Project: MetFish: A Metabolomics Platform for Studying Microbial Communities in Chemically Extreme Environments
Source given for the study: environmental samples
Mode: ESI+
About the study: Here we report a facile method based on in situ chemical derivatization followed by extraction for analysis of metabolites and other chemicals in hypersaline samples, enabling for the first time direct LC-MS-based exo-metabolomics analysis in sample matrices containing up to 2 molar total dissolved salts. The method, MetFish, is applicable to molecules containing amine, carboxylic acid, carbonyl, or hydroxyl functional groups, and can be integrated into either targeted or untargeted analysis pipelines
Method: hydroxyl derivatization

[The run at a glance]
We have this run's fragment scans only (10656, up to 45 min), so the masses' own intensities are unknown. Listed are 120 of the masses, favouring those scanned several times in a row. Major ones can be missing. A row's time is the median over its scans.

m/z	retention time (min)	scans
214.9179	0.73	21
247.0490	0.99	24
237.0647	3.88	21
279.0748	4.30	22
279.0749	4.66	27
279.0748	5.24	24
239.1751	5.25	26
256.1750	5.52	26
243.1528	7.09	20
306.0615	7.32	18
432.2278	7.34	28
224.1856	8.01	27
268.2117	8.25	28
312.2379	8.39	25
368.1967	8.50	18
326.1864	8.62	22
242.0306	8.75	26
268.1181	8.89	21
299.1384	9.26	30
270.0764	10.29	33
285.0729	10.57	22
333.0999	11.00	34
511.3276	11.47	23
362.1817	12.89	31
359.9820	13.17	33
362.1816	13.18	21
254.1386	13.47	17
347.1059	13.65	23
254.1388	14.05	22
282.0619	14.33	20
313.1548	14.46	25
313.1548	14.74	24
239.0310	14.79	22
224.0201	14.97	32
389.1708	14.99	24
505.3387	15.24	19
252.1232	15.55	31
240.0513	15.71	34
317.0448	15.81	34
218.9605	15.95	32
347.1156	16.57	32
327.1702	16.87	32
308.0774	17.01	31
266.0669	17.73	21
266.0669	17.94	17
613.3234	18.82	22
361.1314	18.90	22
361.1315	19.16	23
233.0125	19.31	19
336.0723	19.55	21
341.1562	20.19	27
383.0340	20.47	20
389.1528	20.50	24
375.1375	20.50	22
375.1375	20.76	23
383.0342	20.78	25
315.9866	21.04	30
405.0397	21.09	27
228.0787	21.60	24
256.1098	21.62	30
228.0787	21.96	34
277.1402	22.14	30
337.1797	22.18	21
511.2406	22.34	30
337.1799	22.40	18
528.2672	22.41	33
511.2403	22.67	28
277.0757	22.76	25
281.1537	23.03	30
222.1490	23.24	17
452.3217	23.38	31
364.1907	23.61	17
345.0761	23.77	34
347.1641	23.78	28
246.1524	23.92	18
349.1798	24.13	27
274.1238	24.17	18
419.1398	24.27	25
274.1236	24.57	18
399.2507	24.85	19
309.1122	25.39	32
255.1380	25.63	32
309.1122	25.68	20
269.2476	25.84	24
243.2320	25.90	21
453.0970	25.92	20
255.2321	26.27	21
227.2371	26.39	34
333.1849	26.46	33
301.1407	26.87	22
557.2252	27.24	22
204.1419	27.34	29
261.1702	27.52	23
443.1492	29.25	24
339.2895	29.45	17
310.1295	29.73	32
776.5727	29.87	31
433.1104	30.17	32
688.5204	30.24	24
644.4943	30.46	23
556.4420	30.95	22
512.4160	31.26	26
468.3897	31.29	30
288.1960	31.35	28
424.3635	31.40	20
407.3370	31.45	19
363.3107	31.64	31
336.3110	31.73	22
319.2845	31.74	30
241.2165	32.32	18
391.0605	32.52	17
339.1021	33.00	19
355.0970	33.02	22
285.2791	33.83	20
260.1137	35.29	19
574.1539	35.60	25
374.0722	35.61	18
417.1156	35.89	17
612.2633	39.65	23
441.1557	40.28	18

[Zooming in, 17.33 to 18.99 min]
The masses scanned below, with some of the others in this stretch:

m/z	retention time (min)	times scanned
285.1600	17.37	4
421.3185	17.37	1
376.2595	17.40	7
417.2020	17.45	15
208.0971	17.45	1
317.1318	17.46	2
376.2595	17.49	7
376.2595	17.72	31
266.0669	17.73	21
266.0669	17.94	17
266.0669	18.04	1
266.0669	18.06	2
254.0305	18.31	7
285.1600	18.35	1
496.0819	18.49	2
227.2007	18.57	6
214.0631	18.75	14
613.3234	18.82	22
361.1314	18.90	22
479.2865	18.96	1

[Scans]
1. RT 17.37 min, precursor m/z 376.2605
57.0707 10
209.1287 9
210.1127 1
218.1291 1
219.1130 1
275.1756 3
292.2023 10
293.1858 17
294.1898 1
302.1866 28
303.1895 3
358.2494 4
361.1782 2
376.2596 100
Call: The ion is C21H34N3O3+.

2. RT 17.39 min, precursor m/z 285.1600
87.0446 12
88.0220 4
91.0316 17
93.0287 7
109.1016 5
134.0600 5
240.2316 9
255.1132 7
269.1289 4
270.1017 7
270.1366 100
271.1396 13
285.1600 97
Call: Best ion formula, uncertain: C17H21N2O2+. Confidence 0.51.
Assigned peaks:
87.0446 C4H7O2+
109.1016 C8H13+
134.0600 C8H8NO+
255.1132 C15H15N2O2+ (loss of C2H6)
269.1289 C16H17N2O2+ (loss of CH4)
270.1366 C16H18N2O2+•
285.1600 precursor

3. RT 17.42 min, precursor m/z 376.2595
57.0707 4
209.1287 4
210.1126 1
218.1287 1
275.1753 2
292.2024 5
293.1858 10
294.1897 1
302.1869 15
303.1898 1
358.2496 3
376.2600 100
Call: Likely CC(C)(C)C(=O)Nc1cc(NC(=O)C(C)(C)C)cc(NC(=O)C(C)(C)C)c1 (C21H33N3O3, [M+H]+). Confidence 0.76. Likely class: Benzene and substituted derivatives.
Ranked candidates for C21H33N3O3 [M+H]+:
CC(C)(C)C(=O)Nc1cc(NC(=O)C(C)(C)C)cc(NC(=O)C(C)(C)C)c1 (0.76)
something else (0.24)
Assigned peaks:
57.0707 C4H9+ (*C(C)(C)C)
209.1287 C11H17N2O2+
210.1126 C11H16NO3+
292.2024 C16H26N3O2+ (*Nc1cc(NC(=O)C(C)(C)C)cc(NC(=O)C(C)(C)C)c1)
302.1869 C17H24N3O2+ (loss of C4H10O)
358.2496 C21H32N3O2+ (loss of H2O)
376.2600 precursor

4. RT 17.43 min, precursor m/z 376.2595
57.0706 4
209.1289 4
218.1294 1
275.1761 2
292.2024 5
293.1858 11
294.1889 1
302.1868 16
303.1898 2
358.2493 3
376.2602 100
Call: Likely CC(C)(C)C(=O)Nc1cc(NC(=O)C(C)(C)C)cc(NC(=O)C(C)(C)C)c1 (C21H33N3O3, [M+H]+). Confidence 0.76.
Ranked candidates for C21H33N3O3 [M+H]+:
CC(C)(C)C(=O)Nc1cc(NC(=O)C(C)(C)C)cc(NC(=O)C(C)(C)C)c1 (0.76)
something else (0.24)
Assigned peaks:
57.0706 C4H9+ (*C(C)(C)C)
209.1289 C11H17N2O2+
218.1294 C12H16N3O+
275.1761 C16H23N2O2+ (*c1cc(NC(=O)C(C)(C)C)cc(NC(=O)C(C)(C)C)c1)
292.2024 C16H26N3O2+ (*Nc1cc(NC(=O)C(C)(C)C)cc(NC(=O)C(C)(C)C)c1)
302.1868 C17H24N3O2+ (loss of C4H10O)
358.2493 C21H32N3O2+ (loss of H2O)
376.2602 precursor

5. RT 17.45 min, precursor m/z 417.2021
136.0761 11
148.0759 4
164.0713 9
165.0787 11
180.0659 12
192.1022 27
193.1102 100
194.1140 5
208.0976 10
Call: Tentative formulas, best first: C22H29N2O6+ 0.89. Top candidate: [M+H]+ of C22H28N2O6. If C22H29N2O6+: assigned product ions: 208.0976 C11H14NO3+, 192.1022 C11H14NO2+, 180.0659 C9H10NO3+, 164.0713 C9H10NO2+, 148.0759 C9H10NO+, 136.0761 C8H10NO+.

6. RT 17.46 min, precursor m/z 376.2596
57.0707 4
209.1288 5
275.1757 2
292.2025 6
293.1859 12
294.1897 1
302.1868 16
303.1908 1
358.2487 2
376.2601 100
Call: Likely CC(C)(C)C(=O)Nc1cc(NC(=O)C(C)(C)C)cc(NC(=O)C(C)(C)C)c1 (C21H33N3O3, [M+H]+). Confidence 0.76.
Ranked candidates for C21H33N3O3 [M+H]+:
CC(C)(C)C(=O)Nc1cc(NC(=O)C(C)(C)C)cc(NC(=O)C(C)(C)C)c1 (0.76)
something else (0.24)
Assigned peaks:
57.0707 C4H9+ (*C(C)(C)C)
209.1288 C11H17N2O2+
292.2025 C16H26N3O2+ (*Nc1cc(NC(=O)C(C)(C)C)cc(NC(=O)C(C)(C)C)c1)
302.1868 C17H24N3O2+ (loss of C4H10O)
376.2601 precursor

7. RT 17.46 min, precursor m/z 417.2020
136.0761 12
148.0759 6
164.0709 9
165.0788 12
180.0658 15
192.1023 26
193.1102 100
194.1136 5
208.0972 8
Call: Tentative formulas, best first: C22H29N2O6+ 0.88. Top candidate: [M+H]+ of C22H28N2O6. If C22H29N2O6+: peaks explained: 208.0972 C11H14NO3+, 192.1023 C11H14NO2+, 180.0658 C9H10NO3+, 164.0709 C9H10NO2+, 148.0759 C9H10NO+, 136.0761 C8H10NO+.

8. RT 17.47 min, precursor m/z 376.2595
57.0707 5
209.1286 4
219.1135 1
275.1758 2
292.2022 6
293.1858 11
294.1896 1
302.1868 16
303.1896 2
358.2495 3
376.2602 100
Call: Likely CC(C)(C)C(=O)Nc1cc(NC(=O)C(C)(C)C)cc(NC(=O)C(C)(C)C)c1 (C21H33N3O3, [M+H]+). Confidence 0.76.
Ranked candidates for C21H33N3O3 [M+H]+:
CC(C)(C)C(=O)Nc1cc(NC(=O)C(C)(C)C)cc(NC(=O)C(C)(C)C)c1 (0.76)
something else (0.24)
Assigned peaks:
57.0707 C4H9+ (*C(C)(C)C)
209.1286 C11H17N2O2+
219.1135 C12H15N2O2+
275.1758 C16H23N2O2+ (*c1cc(NC(=O)C(C)(C)C)cc(NC(=O)C(C)(C)C)c1)
302.1868 C17H24N3O2+ (loss of C4H10O)
358.2495 C21H32N3O2+ (loss of H2O)
376.2602 precursor

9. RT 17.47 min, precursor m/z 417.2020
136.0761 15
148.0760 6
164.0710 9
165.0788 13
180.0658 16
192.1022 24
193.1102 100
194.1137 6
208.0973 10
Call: Tentative formulas, best first: C22H29N2O6+ 0.87. Top candidate: [M+H]+ of C22H28N2O6. If C22H29N2O6+: assigned product ions: 208.0973 C11H14NO3+, 192.1022 C11H14NO2+, 180.0658 C9H10NO3+, 164.0710 C9H10NO2+, 148.0760 C9H10NO+, 136.0761 C8H10NO+.

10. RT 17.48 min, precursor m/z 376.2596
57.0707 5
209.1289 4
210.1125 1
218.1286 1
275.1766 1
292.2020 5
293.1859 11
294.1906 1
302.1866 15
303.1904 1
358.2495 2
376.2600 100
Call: The ion is C21H34N3O3+.

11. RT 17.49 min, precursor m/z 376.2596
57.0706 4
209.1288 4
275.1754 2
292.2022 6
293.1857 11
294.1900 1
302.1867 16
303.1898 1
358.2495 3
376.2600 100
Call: Likely CC(C)(C)C(=O)Nc1cc(NC(=O)C(C)(C)C)cc(NC(=O)C(C)(C)C)c1 (C21H33N3O3, [M+H]+). Confidence 0.76.
Ranked candidates for C21H33N3O3 [M+H]+:
CC(C)(C)C(=O)Nc1cc(NC(=O)C(C)(C)C)cc(NC(=O)C(C)(C)C)c1 (0.76)
something else (0.24)
Assigned peaks:
57.0706 C4H9+ (*C(C)(C)C)
209.1288 C11H17N2O2+
302.1867 C17H24N3O2+ (loss of C4H10O)
358.2495 C21H32N3O2+ (loss of H2O)
376.2600 precursor

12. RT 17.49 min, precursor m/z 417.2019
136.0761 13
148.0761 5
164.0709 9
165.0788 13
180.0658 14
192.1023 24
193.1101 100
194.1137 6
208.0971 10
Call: Tentative formulas, best first: C22H29N2O6+ 0.87. Top candidate: [M+H]+ of C22H28N2O6. If C22H29N2O6+: fragments: 208.0971 C11H14NO3+, 192.1023 C11H14NO2+, 180.0658 C9H10NO3+, 164.0709 C9H10NO2+, 148.0761 C9H10NO+, 136.0761 C8H10NO+.

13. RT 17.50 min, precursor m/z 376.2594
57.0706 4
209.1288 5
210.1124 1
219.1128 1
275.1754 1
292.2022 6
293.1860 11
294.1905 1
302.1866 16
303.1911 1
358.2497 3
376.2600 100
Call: Likely CC(C)(C)C(=O)Nc1cc(NC(=O)C(C)(C)C)cc(NC(=O)C(C)(C)C)c1 (C21H33N3O3, [M+H]+). Confidence 0.76. Likely class: Benzene and substituted derivatives.
Ranked candidates for C21H33N3O3 [M+H]+:
CC(C)(C)C(=O)Nc1cc(NC(=O)C(C)(C)C)cc(NC(=O)C(C)(C)C)c1 (0.76)
something else (0.24)
Assigned peaks:
57.0706 C4H9+ (*C(C)(C)C)
209.1288 C11H17N2O2+
302.1866 C17H24N3O2+ (loss of C4H10O)
358.2497 C21H32N3O2+ (loss of H2O)
376.2600 precursor

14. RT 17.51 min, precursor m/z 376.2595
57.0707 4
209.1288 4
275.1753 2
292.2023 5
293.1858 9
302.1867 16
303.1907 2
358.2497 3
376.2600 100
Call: Likely CC(C)(C)C(=O)Nc1cc(NC(=O)C(C)(C)C)cc(NC(=O)C(C)(C)C)c1 (C21H33N3O3, [M+H]+). Confidence 0.76.
Ranked candidates for C21H33N3O3 [M+H]+:
CC(C)(C)C(=O)Nc1cc(NC(=O)C(C)(C)C)cc(NC(=O)C(C)(C)C)c1 (0.76)
something else (0.24)
Assigned peaks:
57.0707 C4H9+ (*C(C)(C)C)
209.1288 C11H17N2O2+
292.2023 C16H26N3O2+ (*Nc1cc(NC(=O)C(C)(C)C)cc(NC(=O)C(C)(C)C)c1)
302.1867 C17H24N3O2+ (loss of C4H10O)
358.2497 C21H32N3O2+ (loss of H2O)
376.2600 precursor

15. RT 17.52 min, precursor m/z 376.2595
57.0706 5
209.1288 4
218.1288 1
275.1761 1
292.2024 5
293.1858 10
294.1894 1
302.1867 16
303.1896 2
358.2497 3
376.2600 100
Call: Likely CC(C)(C)C(=O)Nc1cc(NC(=O)C(C)(C)C)cc(NC(=O)C(C)(C)C)c1 (C21H33N3O3, [M+H]+). Confidence 0.76.
Ranked candidates for C21H33N3O3 [M+H]+:
CC(C)(C)C(=O)Nc1cc(NC(=O)C(C)(C)C)cc(NC(=O)C(C)(C)C)c1 (0.76)
something else (0.24)
Assigned peaks:
57.0706 C4H9+ (*C(C)(C)C)
209.1288 C11H17N2O2+
275.1761 C16H23N2O2+ (*c1cc(NC(=O)C(C)(C)C)cc(NC(=O)C(C)(C)C)c1)
292.2024 C16H26N3O2+ (*Nc1cc(NC(=O)C(C)(C)C)cc(NC(=O)C(C)(C)C)c1)
302.1867 C17H24N3O2+ (loss of C4H10O)
358.2497 C21H32N3O2+ (loss of H2O)
376.2600 precursor

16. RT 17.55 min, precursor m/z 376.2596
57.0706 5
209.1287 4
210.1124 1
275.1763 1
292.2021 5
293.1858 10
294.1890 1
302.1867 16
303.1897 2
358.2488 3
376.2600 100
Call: Likely CC(C)(C)C(=O)Nc1cc(NC(=O)C(C)(C)C)cc(NC(=O)C(C)(C)C)c1 (C21H33N3O3, [M+H]+). Confidence 0.76.
Ranked candidates for C21H33N3O3 [M+H]+:
CC(C)(C)C(=O)Nc1cc(NC(=O)C(C)(C)C)cc(NC(=O)C(C)(C)C)c1 (0.76)
something else (0.24)
Assigned peaks:
57.0706 C4H9+ (*C(C)(C)C)
209.1287 C11H17N2O2+
275.1763 C16H23N2O2+ (*c1cc(NC(=O)C(C)(C)C)cc(NC(=O)C(C)(C)C)c1)
302.1867 C17H24N3O2+ (loss of C4H10O)
376.2600 precursor

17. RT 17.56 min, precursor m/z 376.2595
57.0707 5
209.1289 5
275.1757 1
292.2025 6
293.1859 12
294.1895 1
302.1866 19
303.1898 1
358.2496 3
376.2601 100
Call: Likely CC(C)(C)C(=O)Nc1cc(NC(=O)C(C)(C)C)cc(NC(=O)C(C)(C)C)c1 (C21H33N3O3, [M+H]+). Confidence 0.76.
Ranked candidates for C21H33N3O3 [M+H]+:
CC(C)(C)C(=O)Nc1cc(NC(=O)C(C)(C)C)cc(NC(=O)C(C)(C)C)c1 (0.76)
something else (0.24)
Assigned peaks:
57.0707 C4H9+ (*C(C)(C)C)
209.1289 C11H17N2O2+
275.1757 C16H23N2O2+ (*c1cc(NC(=O)C(C)(C)C)cc(NC(=O)C(C)(C)C)c1)
292.2025 C16H26N3O2+ (*Nc1cc(NC(=O)C(C)(C)C)cc(NC(=O)C(C)(C)C)c1)
302.1866 C17H24N3O2+ (loss of C4H10O)
358.2496 C21H32N3O2+ (loss of H2O)
376.2601 precursor

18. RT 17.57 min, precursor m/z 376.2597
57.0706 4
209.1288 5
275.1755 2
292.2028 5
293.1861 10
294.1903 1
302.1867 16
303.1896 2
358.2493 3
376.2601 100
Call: Likely CC(C)(C)C(=O)Nc1cc(NC(=O)C(C)(C)C)cc(NC(=O)C(C)(C)C)c1 (C21H33N3O3, [M+H]+). Confidence 0.76.
Ranked candidates for C21H33N3O3 [M+H]+:
CC(C)(C)C(=O)Nc1cc(NC(=O)C(C)(C)C)cc(NC(=O)C(C)(C)C)c1 (0.76)
something else (0.24)
Assigned peaks:
57.0706 C4H9+ (*C(C)(C)C)
209.1288 C11H17N2O2+
292.2028 C16H26N3O2+ (*Nc1cc(NC(=O)C(C)(C)C)cc(NC(=O)C(C)(C)C)c1)
302.1867 C17H24N3O2+ (loss of C4H10O)
358.2493 C21H32N3O2+ (loss of H2O)
376.2601 precursor

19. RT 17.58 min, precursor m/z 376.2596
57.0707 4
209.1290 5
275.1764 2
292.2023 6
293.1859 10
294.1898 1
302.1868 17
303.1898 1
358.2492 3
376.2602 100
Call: Likely CC(C)(C)C(=O)Nc1cc(NC(=O)C(C)(C)C)cc(NC(=O)C(C)(C)C)c1 (C21H33N3O3, [M+H]+). Confidence 0.76.
Ranked candidates for C21H33N3O3 [M+H]+:
CC(C)(C)C(=O)Nc1cc(NC(=O)C(C)(C)C)cc(NC(=O)C(C)(C)C)c1 (0.76)
something else (0.24)
Assigned peaks:
57.0707 C4H9+ (*C(C)(C)C)
209.1290 C11H17N2O2+
275.1764 C16H23N2O2+ (*c1cc(NC(=O)C(C)(C)C)cc(NC(=O)C(C)(C)C)c1)
292.2023 C16H26N3O2+ (*Nc1cc(NC(=O)C(C)(C)C)cc(NC(=O)C(C)(C)C)c1)
302.1868 C17H24N3O2+ (loss of C4H10O)
376.2602 precursor

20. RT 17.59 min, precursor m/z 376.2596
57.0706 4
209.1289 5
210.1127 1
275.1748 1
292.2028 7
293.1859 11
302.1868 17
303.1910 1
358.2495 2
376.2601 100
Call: Likely CC(C)(C)C(=O)Nc1cc(NC(=O)C(C)(C)C)cc(NC(=O)C(C)(C)C)c1 (C21H33N3O3, [M+H]+). Confidence 0.76.
Ranked candidates for C21H33N3O3 [M+H]+:
CC(C)(C)C(=O)Nc1cc(NC(=O)C(C)(C)C)cc(NC(=O)C(C)(C)C)c1 (0.76)
something else (0.24)
Assigned peaks:
57.0706 C4H9+ (*C(C)(C)C)
209.1289 C11H17N2O2+
210.1127 C11H16NO3+
292.2028 C16H26N3O2+ (*Nc1cc(NC(=O)C(C)(C)C)cc(NC(=O)C(C)(C)C)c1)
302.1868 C17H24N3O2+ (loss of C4H10O)
358.2495 C21H32N3O2+ (loss of H2O)
376.2601 precursor

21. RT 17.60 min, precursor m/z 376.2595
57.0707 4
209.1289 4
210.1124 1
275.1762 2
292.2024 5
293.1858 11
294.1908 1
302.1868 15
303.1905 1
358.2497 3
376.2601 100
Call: Likely CC(C)(C)C(=O)Nc1cc(NC(=O)C(C)(C)C)cc(NC(=O)C(C)(C)C)c1 (C21H33N3O3, [M+H]+). Confidence 0.76.
Ranked candidates for C21H33N3O3 [M+H]+:
CC(C)(C)C(=O)Nc1cc(NC(=O)C(C)(C)C)cc(NC(=O)C(C)(C)C)c1 (0.76)
something else (0.24)
Assigned peaks:
57.0707 C4H9+ (*C(C)(C)C)
209.1289 C11H17N2O2+
275.1762 C16H23N2O2+ (*c1cc(NC(=O)C(C)(C)C)cc(NC(=O)C(C)(C)C)c1)
292.2024 C16H26N3O2+ (*Nc1cc(NC(=O)C(C)(C)C)cc(NC(=O)C(C)(C)C)c1)
302.1868 C17H24N3O2+ (loss of C4H10O)
358.2497 C21H32N3O2+ (loss of H2O)
376.2601 precursor

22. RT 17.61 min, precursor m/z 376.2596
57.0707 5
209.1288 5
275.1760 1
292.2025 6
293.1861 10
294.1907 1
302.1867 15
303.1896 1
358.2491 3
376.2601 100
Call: Likely CC(C)(C)C(=O)Nc1cc(NC(=O)C(C)(C)C)cc(NC(=O)C(C)(C)C)c1 (C21H33N3O3, [M+H]+). Confidence 0.76. Likely class: Benzene and substituted derivatives.
Ranked candidates for C21H33N3O3 [M+H]+:
CC(C)(C)C(=O)Nc1cc(NC(=O)C(C)(C)C)cc(NC(=O)C(C)(C)C)c1 (0.76)
something else (0.24)
Assigned peaks:
57.0707 C4H9+ (*C(C)(C)C)
209.1288 C11H17N2O2+
275.1760 C16H23N2O2+ (*c1cc(NC(=O)C(C)(C)C)cc(NC(=O)C(C)(C)C)c1)
292.2025 C16H26N3O2+ (*Nc1cc(NC(=O)C(C)(C)C)cc(NC(=O)C(C)(C)C)c1)
302.1867 C17H24N3O2+ (loss of C4H10O)
376.2601 precursor

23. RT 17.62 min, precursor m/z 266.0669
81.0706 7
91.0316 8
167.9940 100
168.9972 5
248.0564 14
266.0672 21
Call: [M+H]+ of C13H15NOS2; a weak lead is 2-(1,3-benzothiazol-2-ylsulfanyl)cyclohexan-1-ol, OC1CCCCC1Sc1nc2ccccc2s1 or something close to it. Confidence 0.52.
Ranked candidates for C13H15NOS2 [M+H]+:
2-(1,3-benzothiazol-2-ylsulfanyl)cyclohexan-1-ol, OC1CCCCC1Sc1nc2ccccc2s1 (0.40)
something else (0.60)
Assigned peaks:
81.0706 C6H9+
167.9940 C7H6NS2+ (loss of C6H10O)
266.0672 precursor

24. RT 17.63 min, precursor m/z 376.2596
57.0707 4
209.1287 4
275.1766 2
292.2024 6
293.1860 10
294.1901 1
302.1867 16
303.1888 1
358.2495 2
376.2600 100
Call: Likely CC(C)(C)C(=O)Nc1cc(NC(=O)C(C)(C)C)cc(NC(=O)C(C)(C)C)c1 (C21H33N3O3, [M+H]+). Confidence 0.76. Likely class: Benzene and substituted derivatives.
Ranked candidates for C21H33N3O3 [M+H]+:
CC(C)(C)C(=O)Nc1cc(NC(=O)C(C)(C)C)cc(NC(=O)C(C)(C)C)c1 (0.76)
something else (0.24)
Assigned peaks:
57.0707 C4H9+ (*C(C)(C)C)
209.1287 C11H17N2O2+
275.1766 C16H23N2O2+ (*c1cc(NC(=O)C(C)(C)C)cc(NC(=O)C(C)(C)C)c1)
292.2024 C16H26N3O2+ (*Nc1cc(NC(=O)C(C)(C)C)cc(NC(=O)C(C)(C)C)c1)
302.1867 C17H24N3O2+ (loss of C4H10O)
358.2495 C21H32N3O2+ (loss of H2O)
376.2600 precursor

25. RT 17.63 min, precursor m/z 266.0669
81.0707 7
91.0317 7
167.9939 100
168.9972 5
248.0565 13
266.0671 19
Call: [M+H]+ of C13H15NOS2; a weak lead is 2-(1,3-benzothiazol-2-ylsulfanyl)cyclohexan-1-ol, OC1CCCCC1Sc1nc2ccccc2s1 or something close to it. Confidence 0.52.
Ranked candidates for C13H15NOS2 [M+H]+:
2-(1,3-benzothiazol-2-ylsulfanyl)cyclohexan-1-ol, OC1CCCCC1Sc1nc2ccccc2s1 (0.40)
something else (0.60)
Assigned peaks:
81.0707 C6H9+
167.9939 C7H6NS2+ (loss of C6H10O)
248.0565 C13H14NS2+ (loss of H2O)
266.0671 precursor

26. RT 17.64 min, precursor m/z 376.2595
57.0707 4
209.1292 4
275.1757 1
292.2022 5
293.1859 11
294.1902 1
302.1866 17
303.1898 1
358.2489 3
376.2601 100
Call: Likely CC(C)(C)C(=O)Nc1cc(NC(=O)C(C)(C)C)cc(NC(=O)C(C)(C)C)c1 (C21H33N3O3, [M+H]+). Confidence 0.76.
Ranked candidates for C21H33N3O3 [M+H]+:
CC(C)(C)C(=O)Nc1cc(NC(=O)C(C)(C)C)cc(NC(=O)C(C)(C)C)c1 (0.76)
something else (0.24)
Assigned peaks:
57.0707 C4H9+ (*C(C)(C)C)
209.1292 C11H17N2O2+
302.1866 C17H24N3O2+ (loss of C4H10O)
376.2601 precursor

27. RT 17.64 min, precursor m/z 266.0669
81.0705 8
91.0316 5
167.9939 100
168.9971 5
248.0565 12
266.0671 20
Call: [M+H]+ of C13H15NOS2; a weak lead is 2-(1,3-benzothiazol-2-ylsulfanyl)cyclohexan-1-ol, OC1CCCCC1Sc1nc2ccccc2s1 or something close to it. Confidence 0.52.
Ranked candidates for C13H15NOS2 [M+H]+:
2-(1,3-benzothiazol-2-ylsulfanyl)cyclohexan-1-ol, OC1CCCCC1Sc1nc2ccccc2s1 (0.40)
something else (0.60)
Assigned peaks:
81.0705 C6H9+
167.9939 C7H6NS2+ (loss of C6H10O)
248.0565 C13H14NS2+ (loss of H2O)
266.0671 precursor

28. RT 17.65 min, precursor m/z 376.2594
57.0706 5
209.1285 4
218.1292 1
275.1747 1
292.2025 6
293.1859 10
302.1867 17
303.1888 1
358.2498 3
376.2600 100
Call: Likely CC(C)(C)C(=O)Nc1cc(NC(=O)C(C)(C)C)cc(NC(=O)C(C)(C)C)c1 (C21H33N3O3, [M+H]+). Confidence 0.76.
Ranked candidates for C21H33N3O3 [M+H]+:
CC(C)(C)C(=O)Nc1cc(NC(=O)C(C)(C)C)cc(NC(=O)C(C)(C)C)c1 (0.76)
something else (0.24)
Assigned peaks:
57.0706 C4H9+ (*C(C)(C)C)
209.1285 C11H17N2O2+
218.1292 C12H16N3O+
292.2025 C16H26N3O2+ (*Nc1cc(NC(=O)C(C)(C)C)cc(NC(=O)C(C)(C)C)c1)
302.1867 C17H24N3O2+ (loss of C4H10O)
358.2498 C21H32N3O2+ (loss of H2O)
376.2600 precursor

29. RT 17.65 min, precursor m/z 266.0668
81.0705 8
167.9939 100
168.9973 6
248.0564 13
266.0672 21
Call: [M+H]+ of C13H15NOS2; a weak lead is 2-(1,3-benzothiazol-2-ylsulfanyl)cyclohexan-1-ol, OC1CCCCC1Sc1nc2ccccc2s1 or something close to it. Confidence 0.52.
Ranked candidates for C13H15NOS2 [M+H]+:
2-(1,3-benzothiazol-2-ylsulfanyl)cyclohexan-1-ol, OC1CCCCC1Sc1nc2ccccc2s1 (0.40)
something else (0.60)
Assigned peaks:
81.0705 C6H9+
167.9939 C7H6NS2+ (loss of C6H10O)
266.0672 precursor

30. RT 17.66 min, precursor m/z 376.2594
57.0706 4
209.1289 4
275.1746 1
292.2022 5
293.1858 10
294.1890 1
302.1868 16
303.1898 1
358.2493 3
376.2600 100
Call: Likely CC(C)(C)C(=O)Nc1cc(NC(=O)C(C)(C)C)cc(NC(=O)C(C)(C)C)c1 (C21H33N3O3, [M+H]+). Confidence 0.76.
Ranked candidates for C21H33N3O3 [M+H]+:
CC(C)(C)C(=O)Nc1cc(NC(=O)C(C)(C)C)cc(NC(=O)C(C)(C)C)c1 (0.76)
something else (0.24)
Assigned peaks:
57.0706 C4H9+ (*C(C)(C)C)
209.1289 C11H17N2O2+
302.1868 C17H24N3O2+ (loss of C4H10O)
358.2493 C21H32N3O2+ (loss of H2O)
376.2600 precursor

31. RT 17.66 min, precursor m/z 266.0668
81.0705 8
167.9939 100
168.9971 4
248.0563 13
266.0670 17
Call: [M+H]+ of C13H15NOS2; a weak lead is 2-(1,3-benzothiazol-2-ylsulfanyl)cyclohexan-1-ol, OC1CCCCC1Sc1nc2ccccc2s1 or something close to it. Confidence 0.52.
Ranked candidates for C13H15NOS2 [M+H]+:
2-(1,3-benzothiazol-2-ylsulfanyl)cyclohexan-1-ol, OC1CCCCC1Sc1nc2ccccc2s1 (0.40)
something else (0.60)
Assigned peaks:
81.0705 C6H9+
167.9939 C7H6NS2+ (loss of C6H10O)
266.0670 precursor

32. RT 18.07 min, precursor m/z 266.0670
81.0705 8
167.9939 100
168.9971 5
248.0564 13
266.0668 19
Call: [M+H]+ of C13H15NOS2; a weak lead is 2-(1,3-benzothiazol-2-ylsulfanyl)cyclohexan-1-ol, OC1CCCCC1Sc1nc2ccccc2s1 or something close to it. Confidence 0.52. Likely class: Benzothiazoles.
Ranked candidates for C13H15NOS2 [M+H]+:
2-(1,3-benzothiazol-2-ylsulfanyl)cyclohexan-1-ol, OC1CCCCC1Sc1nc2ccccc2s1 (0.40)
something else (0.60)
Assigned peaks:
81.0705 C6H9+
167.9939 C7H6NS2+ (loss of C6H10O)
266.0668 precursor

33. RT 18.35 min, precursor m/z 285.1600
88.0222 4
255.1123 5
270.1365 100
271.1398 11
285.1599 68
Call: C17H21N2O2+; most likely C17H20N2O2 as [M+H]+. No structure assigned.

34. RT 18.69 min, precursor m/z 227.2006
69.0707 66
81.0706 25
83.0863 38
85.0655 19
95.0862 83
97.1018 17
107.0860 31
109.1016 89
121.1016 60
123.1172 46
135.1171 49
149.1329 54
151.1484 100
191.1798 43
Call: C14H27O2+; most likely C14H26O2 as [M+H]+. No structure assigned. Confidence 0.95.
Assigned peaks:
69.0707 C5H9+
81.0706 C6H9+
83.0863 C6H11+
85.0655 C5H9O+
95.0862 C7H11+
97.1018 C7H13+
107.0860 C8H11+
109.1016 C8H13+
121.1016 C9H13+
123.1172 C9H15+
149.1329 C11H17+
151.1484 C11H19+ (loss of C3H8O2)
191.1798 C14H23+ (loss of 2 H2O)

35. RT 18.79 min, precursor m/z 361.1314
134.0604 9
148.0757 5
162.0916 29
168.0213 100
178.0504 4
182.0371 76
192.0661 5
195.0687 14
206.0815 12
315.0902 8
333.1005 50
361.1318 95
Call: C19H22ClN2O3+; most likely C19H21ClN2O3 as [M+H]+. No structure assigned. Confidence 0.93.
Ranked candidates for C19H21ClN2O3 [M+H]+:
CCOC(=O)c1ccc(N(C)C(=O)c2ccc(N(C)C)c(Cl)c2)cc1 (in silico) (0.16)
something else (0.84)
Assigned peaks:
134.0604 C8H8NO+
148.0757 C9H10NO+
162.0916 C10H12NO+
168.0213 C8H7ClNO+
178.0504 C9H8NO3+
182.0371 C9H9ClNO+
192.0661 C10H10NO3+
195.0687 C10H12ClN2+
206.0815 C11H12NO3+
315.0902 C17H16ClN2O2+ (loss of C2H6O)
333.1005 C17H18ClN2O3+ (loss of C2H4)
361.1318 precursor

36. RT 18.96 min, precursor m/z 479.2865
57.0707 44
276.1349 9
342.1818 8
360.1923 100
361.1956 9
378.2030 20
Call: Fragments with one fitting formula: 57.0707 C4H9+. Tentative formulas, best first: C24H39N4O6+ 0.12.

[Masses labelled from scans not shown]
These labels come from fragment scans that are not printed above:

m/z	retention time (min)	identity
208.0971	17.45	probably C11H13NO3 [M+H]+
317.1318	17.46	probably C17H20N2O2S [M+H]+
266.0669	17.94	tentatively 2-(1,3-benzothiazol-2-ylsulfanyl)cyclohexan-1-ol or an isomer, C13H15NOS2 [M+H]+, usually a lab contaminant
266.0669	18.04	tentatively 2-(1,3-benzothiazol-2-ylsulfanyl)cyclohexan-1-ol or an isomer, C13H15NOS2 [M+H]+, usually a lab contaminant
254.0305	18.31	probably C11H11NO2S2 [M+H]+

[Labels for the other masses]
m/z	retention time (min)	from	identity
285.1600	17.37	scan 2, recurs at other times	tentatively C17H21N2O2+ (perhaps background, or a peak's tail)
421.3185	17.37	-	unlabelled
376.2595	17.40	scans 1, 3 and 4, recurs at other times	likely CC(C)(C)C(=O)Nc1cc(NC(=O)C(C)(C)C)cc(NC(=O)C(C)(C)C)c1, C21H33N3O3 [M+H]+, usually a lab contaminant (perhaps background, or a peak's tail)
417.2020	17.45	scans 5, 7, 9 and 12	unlabelled
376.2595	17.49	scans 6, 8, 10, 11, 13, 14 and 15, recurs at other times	likely CC(C)(C)C(=O)Nc1cc(NC(=O)C(C)(C)C)cc(NC(=O)C(C)(C)C)c1, C21H33N3O3 [M+H]+, usually a lab contaminant (perhaps background, or a peak's tail)
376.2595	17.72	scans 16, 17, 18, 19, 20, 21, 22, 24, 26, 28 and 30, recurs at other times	likely CC(C)(C)C(=O)Nc1cc(NC(=O)C(C)(C)C)cc(NC(=O)C(C)(C)C)c1, C21H33N3O3 [M+H]+, usually a lab contaminant (perhaps background, or a peak's tail)
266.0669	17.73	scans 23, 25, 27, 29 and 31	tentatively 2-(1,3-benzothiazol-2-ylsulfanyl)cyclohexan-1-ol or an isomer, C13H15NOS2 [M+H]+, usually a lab contaminant
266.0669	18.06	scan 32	tentatively 2-(1,3-benzothiazol-2-ylsulfanyl)cyclohexan-1-ol or an isomer, C13H15NOS2 [M+H]+, usually a lab contaminant
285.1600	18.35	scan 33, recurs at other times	probably C17H20N2O2 [M+H]+ (perhaps background, or a peak's tail)
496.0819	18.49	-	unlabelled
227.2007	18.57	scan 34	probably C14H26O2 [M+H]+
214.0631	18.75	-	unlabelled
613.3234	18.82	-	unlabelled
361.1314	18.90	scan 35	probably C19H21ClN2O3 [M+H]+
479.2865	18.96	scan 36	unlabelled